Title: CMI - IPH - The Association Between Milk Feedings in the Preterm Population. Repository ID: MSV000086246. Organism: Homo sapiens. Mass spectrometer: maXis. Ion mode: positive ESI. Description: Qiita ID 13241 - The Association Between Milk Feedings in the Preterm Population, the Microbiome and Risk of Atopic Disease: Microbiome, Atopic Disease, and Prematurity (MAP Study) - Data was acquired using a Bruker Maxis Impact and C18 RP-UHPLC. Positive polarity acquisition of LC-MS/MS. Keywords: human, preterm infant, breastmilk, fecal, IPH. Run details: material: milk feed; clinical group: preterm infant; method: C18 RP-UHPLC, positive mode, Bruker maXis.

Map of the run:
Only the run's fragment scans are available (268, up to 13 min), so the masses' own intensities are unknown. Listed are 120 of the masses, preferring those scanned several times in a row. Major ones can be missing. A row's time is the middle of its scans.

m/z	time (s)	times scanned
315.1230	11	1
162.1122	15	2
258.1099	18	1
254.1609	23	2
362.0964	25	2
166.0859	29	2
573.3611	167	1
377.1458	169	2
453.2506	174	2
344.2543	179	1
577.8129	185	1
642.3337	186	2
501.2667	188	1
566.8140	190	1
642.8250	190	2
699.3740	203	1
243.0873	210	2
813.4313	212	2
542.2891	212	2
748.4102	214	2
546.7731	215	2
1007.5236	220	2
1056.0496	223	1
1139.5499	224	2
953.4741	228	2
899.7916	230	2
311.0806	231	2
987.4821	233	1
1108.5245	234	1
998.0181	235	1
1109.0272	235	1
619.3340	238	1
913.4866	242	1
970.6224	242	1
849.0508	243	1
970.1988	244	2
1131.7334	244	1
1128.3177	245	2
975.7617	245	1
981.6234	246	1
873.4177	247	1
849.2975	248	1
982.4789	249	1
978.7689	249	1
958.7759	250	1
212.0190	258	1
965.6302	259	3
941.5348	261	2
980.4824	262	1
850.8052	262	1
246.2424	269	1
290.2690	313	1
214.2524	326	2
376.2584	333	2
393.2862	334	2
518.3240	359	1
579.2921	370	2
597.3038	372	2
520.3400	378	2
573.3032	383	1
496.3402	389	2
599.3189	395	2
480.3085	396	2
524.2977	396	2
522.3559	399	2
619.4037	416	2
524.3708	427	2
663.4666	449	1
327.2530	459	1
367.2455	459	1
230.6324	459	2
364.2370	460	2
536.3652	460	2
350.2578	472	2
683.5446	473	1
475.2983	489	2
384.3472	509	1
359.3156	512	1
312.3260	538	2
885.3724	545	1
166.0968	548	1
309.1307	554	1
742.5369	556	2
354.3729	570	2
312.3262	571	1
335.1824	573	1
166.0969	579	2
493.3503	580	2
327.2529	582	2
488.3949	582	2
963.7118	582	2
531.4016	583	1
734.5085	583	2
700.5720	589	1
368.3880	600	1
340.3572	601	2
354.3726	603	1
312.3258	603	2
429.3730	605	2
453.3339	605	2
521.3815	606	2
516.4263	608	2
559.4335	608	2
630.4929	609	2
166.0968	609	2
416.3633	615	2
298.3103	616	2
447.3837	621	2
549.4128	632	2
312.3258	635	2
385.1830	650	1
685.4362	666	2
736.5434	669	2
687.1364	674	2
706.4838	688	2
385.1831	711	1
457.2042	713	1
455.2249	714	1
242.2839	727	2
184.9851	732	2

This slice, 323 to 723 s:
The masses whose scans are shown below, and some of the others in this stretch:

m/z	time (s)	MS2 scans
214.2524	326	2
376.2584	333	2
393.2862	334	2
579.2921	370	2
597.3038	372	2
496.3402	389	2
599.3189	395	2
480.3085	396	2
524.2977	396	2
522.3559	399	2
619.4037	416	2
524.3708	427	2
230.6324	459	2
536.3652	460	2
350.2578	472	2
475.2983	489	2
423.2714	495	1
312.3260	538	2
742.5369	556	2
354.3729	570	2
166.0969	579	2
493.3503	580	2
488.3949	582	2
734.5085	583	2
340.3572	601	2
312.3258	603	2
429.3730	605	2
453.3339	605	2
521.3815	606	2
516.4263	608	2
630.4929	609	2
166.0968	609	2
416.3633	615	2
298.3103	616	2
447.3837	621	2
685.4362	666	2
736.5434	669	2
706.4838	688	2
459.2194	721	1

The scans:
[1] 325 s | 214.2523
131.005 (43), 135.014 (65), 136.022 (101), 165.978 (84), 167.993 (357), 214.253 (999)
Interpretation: Tentative composition C14H32N+.

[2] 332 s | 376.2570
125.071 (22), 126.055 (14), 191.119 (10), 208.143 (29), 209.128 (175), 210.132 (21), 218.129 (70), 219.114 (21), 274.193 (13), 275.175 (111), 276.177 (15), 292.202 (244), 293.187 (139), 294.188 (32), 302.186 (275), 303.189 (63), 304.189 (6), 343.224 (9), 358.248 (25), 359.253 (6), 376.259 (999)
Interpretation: Likely CC(C)(C)C(=O)Nc1cc(NC(=O)C(C)(C)C)cc(NC(=O)C(C)(C)C)c1 (C21H33N3O3, [M+H]+). Likely class: Benzene and substituted derivatives.
Structure candidates for C21H33N3O3 [M+H]+, most likely first: CC(C)(C)C(=O)Nc1cc(NC(=O)C(C)(C)C)cc(NC(=O)C(C)(C)C)c1, p=71% | none of these, p=29%
Fragment ions: 125.071 C6H9N2O+ | 126.055 C6H8NO2+ | 209.128 C11H17N2O2+ | 218.129 C12H16N3O+ | 275.175 C16H23N2O2+ from *c1cc(NC(=O)C(C)(C)C)cc(NC(=O)C(C)(C)C)c1 | 292.202 C16H26N3O2+ from *Nc1cc(NC(=O)C(C)(C)C)cc(NC(=O)C(C)(C)C)c1 | 293.187 C16H25N2O3+ loss of C5H9N | 302.186 C17H24N3O2+ loss of C4H10O | 358.248 C21H32N3O2+ loss of H2O | 376.259 C21H34N3O3+ (precursor)

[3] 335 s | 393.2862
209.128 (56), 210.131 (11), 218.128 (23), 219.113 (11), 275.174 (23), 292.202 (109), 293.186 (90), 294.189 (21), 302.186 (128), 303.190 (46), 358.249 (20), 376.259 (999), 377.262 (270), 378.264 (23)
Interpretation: Comes out with scan 2, and together they fit one molecule, C21H33N3O3, as [M+H]+ there and [M+NH4]+ here. [M+NH4]+ of C21H33N3O3; best candidate, uncertain: CC(C)(C)C(=O)Nc1cc(NC(=O)C(C)(C)C)cc(NC(=O)C(C)(C)C)c1. Likely class: Benzene and substituted derivatives.
Structure candidates for C21H33N3O3 [M+NH4]+, most likely first: CC(C)(C)C(=O)Nc1cc(NC(=O)C(C)(C)C)cc(NC(=O)C(C)(C)C)c1, p=67% | N-[3,5-bis(2-methylbutanoylamino)phenyl]-2-methylbutanamide, CCC(C)C(=O)Nc1cc(NC(=O)C(C)CC)cc(NC(=O)C(C)CC)c1, p=5% | none of these, p=28%
Fragment ions: 209.128 C11H17N2O2+ | 292.202 C16H26N3O2+ | 293.186 C16H25N2O3+ | 376.259 C21H34N3O3+ loss of NH3

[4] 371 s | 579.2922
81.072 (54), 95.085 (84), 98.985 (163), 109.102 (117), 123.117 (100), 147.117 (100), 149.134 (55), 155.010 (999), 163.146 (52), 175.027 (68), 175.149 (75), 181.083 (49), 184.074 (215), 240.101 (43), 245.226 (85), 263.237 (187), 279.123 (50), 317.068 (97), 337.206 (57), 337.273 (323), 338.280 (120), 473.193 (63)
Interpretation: Tentative composition C27H48O11P+.
Fragment ions: 95.085 C7H11+ | 98.985 H4O4P+ | 109.102 C8H13+ | 123.117 C9H15+ | 147.117 C11H15+ | 149.134 C11H17+ | 155.010 C3H8O5P+ | 175.149 C13H19+ | 245.226 C18H29+ | 263.237 C18H31O+ | 279.123 C15H19O5+ | 337.273 C21H37O3+

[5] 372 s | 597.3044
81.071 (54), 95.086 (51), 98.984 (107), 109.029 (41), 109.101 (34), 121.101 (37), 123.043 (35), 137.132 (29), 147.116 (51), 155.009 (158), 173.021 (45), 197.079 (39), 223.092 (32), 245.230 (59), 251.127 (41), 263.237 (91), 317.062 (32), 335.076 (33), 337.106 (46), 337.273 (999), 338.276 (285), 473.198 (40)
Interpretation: A weak lead: LPI 18:2, C27H49O12P, [M+H]+.
Fragment ions: 81.071 C6H9+ | 95.086 C7H11+ | 98.984 H4O4P+ | 109.029 C6H5O2+ | 173.021 C3H10O6P+ | 251.127 C14H19O4+ | 263.237 C18H31O+ | 337.106 C13H22O8P+ | 337.273 C21H37O3+

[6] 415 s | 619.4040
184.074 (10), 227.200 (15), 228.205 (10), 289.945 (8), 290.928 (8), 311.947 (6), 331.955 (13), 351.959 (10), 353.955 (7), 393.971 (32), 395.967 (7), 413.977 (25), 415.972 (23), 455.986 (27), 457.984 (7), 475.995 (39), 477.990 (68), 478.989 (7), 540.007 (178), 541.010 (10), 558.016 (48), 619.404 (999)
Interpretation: Tentative composition C30H60NaO11+.

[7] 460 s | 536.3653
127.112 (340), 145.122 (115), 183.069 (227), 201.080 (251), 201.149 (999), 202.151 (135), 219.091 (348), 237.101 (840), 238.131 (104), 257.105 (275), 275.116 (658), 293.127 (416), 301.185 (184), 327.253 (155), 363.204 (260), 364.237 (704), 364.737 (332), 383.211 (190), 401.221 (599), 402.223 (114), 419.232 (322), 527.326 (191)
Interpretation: Low-mass fragments fit 145.122 C8H17O2+.

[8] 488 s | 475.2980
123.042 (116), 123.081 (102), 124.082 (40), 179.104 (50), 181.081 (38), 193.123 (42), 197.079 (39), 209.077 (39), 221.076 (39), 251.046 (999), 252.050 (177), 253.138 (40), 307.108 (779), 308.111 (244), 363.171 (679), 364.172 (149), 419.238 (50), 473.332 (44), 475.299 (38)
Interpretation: C28H44O4P+; most likely C28H43O4P as [M+H]+. No structure assigned. Likely class: Organic phosphoric acids and derivatives.
Fragment ions: 123.081 C8H11O+ | 251.046 C12H12O4P+ | 307.108 C16H20O4P+ | 363.171 C20H28O4P+ | 475.299 C28H44O4P+ (precursor)

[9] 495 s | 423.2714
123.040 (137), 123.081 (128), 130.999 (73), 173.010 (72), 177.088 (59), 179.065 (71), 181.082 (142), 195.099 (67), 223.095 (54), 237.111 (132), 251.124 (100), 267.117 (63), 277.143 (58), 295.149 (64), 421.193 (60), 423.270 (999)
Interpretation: Tentative composition C22H40NaO6+. Another ion of the same compound would help confirm this.

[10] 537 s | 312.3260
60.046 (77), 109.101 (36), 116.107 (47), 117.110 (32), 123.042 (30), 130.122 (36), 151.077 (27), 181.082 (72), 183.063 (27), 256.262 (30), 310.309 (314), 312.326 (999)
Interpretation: C20H42NO+; most likely C20H41NO as [M+H]+. No structure assigned.

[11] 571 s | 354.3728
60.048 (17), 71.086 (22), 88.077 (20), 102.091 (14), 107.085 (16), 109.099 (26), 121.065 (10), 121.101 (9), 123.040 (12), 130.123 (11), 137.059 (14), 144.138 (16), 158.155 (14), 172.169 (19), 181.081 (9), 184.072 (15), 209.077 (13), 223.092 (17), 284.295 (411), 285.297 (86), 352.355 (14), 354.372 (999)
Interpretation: C23H48NO+; most likely C23H47NO as [M+H]+. No structure assigned. Likely class: Fatty Acyls.
Fragment ions: 71.086 C5H11+ | 172.169 C10H22NO+ | 284.295 C18H38NO+ loss of C5H10 | 354.372 C23H48NO+ (precursor)

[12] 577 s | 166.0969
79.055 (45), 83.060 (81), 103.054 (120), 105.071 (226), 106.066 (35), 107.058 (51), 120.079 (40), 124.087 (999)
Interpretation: Tentative composition C8H12N3O+.
Fragment ions: 79.055 C6H7+ loss of C2H5N3O | 83.060 C4H7N2+ loss of C4H5NO | 124.087 C6H10N3+ loss of C2H2O

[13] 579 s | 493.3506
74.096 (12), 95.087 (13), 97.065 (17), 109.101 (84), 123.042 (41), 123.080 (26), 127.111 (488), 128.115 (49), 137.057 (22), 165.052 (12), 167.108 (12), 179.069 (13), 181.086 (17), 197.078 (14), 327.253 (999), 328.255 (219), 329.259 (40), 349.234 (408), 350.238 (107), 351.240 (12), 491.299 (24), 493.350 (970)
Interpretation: Tentative composition C27H50NaO6+.
Fragment ions: 109.101 C8H13+ | 123.042 C5H8NaO2+ | 127.111 C8H15O+ | 327.253 C19H35O4+ | 349.234 C19H34NaO4+ | 493.350 C27H50NaO6+ (precursor)

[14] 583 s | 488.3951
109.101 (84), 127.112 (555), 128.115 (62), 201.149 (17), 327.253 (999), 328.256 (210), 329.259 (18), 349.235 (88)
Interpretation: Tentative composition C27H54NO6+.
Fragment ions: 109.101 C8H13+ | 127.112 C8H15O+ | 327.253 C19H35O4+

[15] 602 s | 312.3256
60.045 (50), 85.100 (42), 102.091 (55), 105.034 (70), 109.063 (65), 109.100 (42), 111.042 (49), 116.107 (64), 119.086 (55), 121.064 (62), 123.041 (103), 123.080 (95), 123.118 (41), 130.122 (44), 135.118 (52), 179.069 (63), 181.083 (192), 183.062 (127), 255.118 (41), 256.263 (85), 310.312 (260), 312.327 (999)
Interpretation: Tentative composition C20H42NO+. This scan alone may not settle the call.

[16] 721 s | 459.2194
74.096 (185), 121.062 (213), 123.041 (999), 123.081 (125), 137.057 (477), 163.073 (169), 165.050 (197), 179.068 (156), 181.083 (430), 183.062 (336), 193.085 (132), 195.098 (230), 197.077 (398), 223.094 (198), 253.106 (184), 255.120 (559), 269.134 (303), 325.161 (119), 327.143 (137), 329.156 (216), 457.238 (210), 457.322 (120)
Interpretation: Low-mass fragments fit 123.081 C8H11O+, 74.096 C4H12N+.

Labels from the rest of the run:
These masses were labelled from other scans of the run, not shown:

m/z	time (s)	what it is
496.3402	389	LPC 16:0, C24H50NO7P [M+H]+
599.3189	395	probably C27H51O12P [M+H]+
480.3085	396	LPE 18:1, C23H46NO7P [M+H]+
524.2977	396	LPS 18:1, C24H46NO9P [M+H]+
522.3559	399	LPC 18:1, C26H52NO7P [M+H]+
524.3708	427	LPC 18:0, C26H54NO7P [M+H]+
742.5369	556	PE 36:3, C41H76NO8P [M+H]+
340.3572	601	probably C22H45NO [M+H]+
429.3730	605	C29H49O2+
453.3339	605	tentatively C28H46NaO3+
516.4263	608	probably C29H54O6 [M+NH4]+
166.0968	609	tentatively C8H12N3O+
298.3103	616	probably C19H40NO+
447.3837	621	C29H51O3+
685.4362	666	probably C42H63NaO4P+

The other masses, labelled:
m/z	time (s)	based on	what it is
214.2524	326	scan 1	tentatively C14H32N+
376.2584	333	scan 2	likely CC(C)(C)C(=O)Nc1cc(NC(=O)C(C)(C)C)cc(NC(=O)C(C)(C)C)c1, C21H33N3O3 [M+H]+, usually a lab contaminant
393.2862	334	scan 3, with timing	probably [M+NH4]+ of the molecule that gives 376.2584 (C21H33N3O3), usually a lab contaminant
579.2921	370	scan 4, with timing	probably [M+H-H2O]+ of the molecule that gives 597.3038 (tentatively LPI 18:2)
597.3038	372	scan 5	tentatively LPI 18:2, C27H49O12P [M+H]+
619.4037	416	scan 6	tentatively C30H60NaO11+
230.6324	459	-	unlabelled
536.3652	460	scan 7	unlabelled
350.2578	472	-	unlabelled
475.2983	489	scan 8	probably C28H43O4P [M+H]+
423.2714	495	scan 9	tentatively C22H40NaO6+
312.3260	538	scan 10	probably C20H41NO [M+H]+
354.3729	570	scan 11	probably C23H47NO [M+H]+
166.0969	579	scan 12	tentatively C8H12N3O+
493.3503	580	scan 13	tentatively C27H50NaO6+
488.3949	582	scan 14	tentatively C27H54NO6+
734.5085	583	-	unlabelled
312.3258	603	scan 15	tentatively C20H42NO+
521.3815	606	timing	probably [M+Na]+ of the molecule that gives 516.4263 (C29H54O6)
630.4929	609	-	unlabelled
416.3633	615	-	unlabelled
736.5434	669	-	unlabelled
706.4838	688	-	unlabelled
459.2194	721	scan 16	unlabelled

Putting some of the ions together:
- At 333 s, 2 masses probably come from one molecule, likely CC(C)(C)C(=O)Nc1cc(NC(=O)C(C)(C)C)cc(NC(=O)C(C)(C)C)c1 (C21H33N3O3), usually a lab contaminant: 376.2584 [M+H]+ and 393.2862 [M+NH4]+.
- At 372 s, 2 masses probably come from one molecule, tentatively LPI 18:2 (C27H49O12P): 597.3038 [M+H]+ and 579.2921 [M+H-H2O]+.
- At 608 s, 2 masses probably come from one molecule, C29H54O6: 516.4263 [M+NH4]+ and 521.3815 [M+Na]+.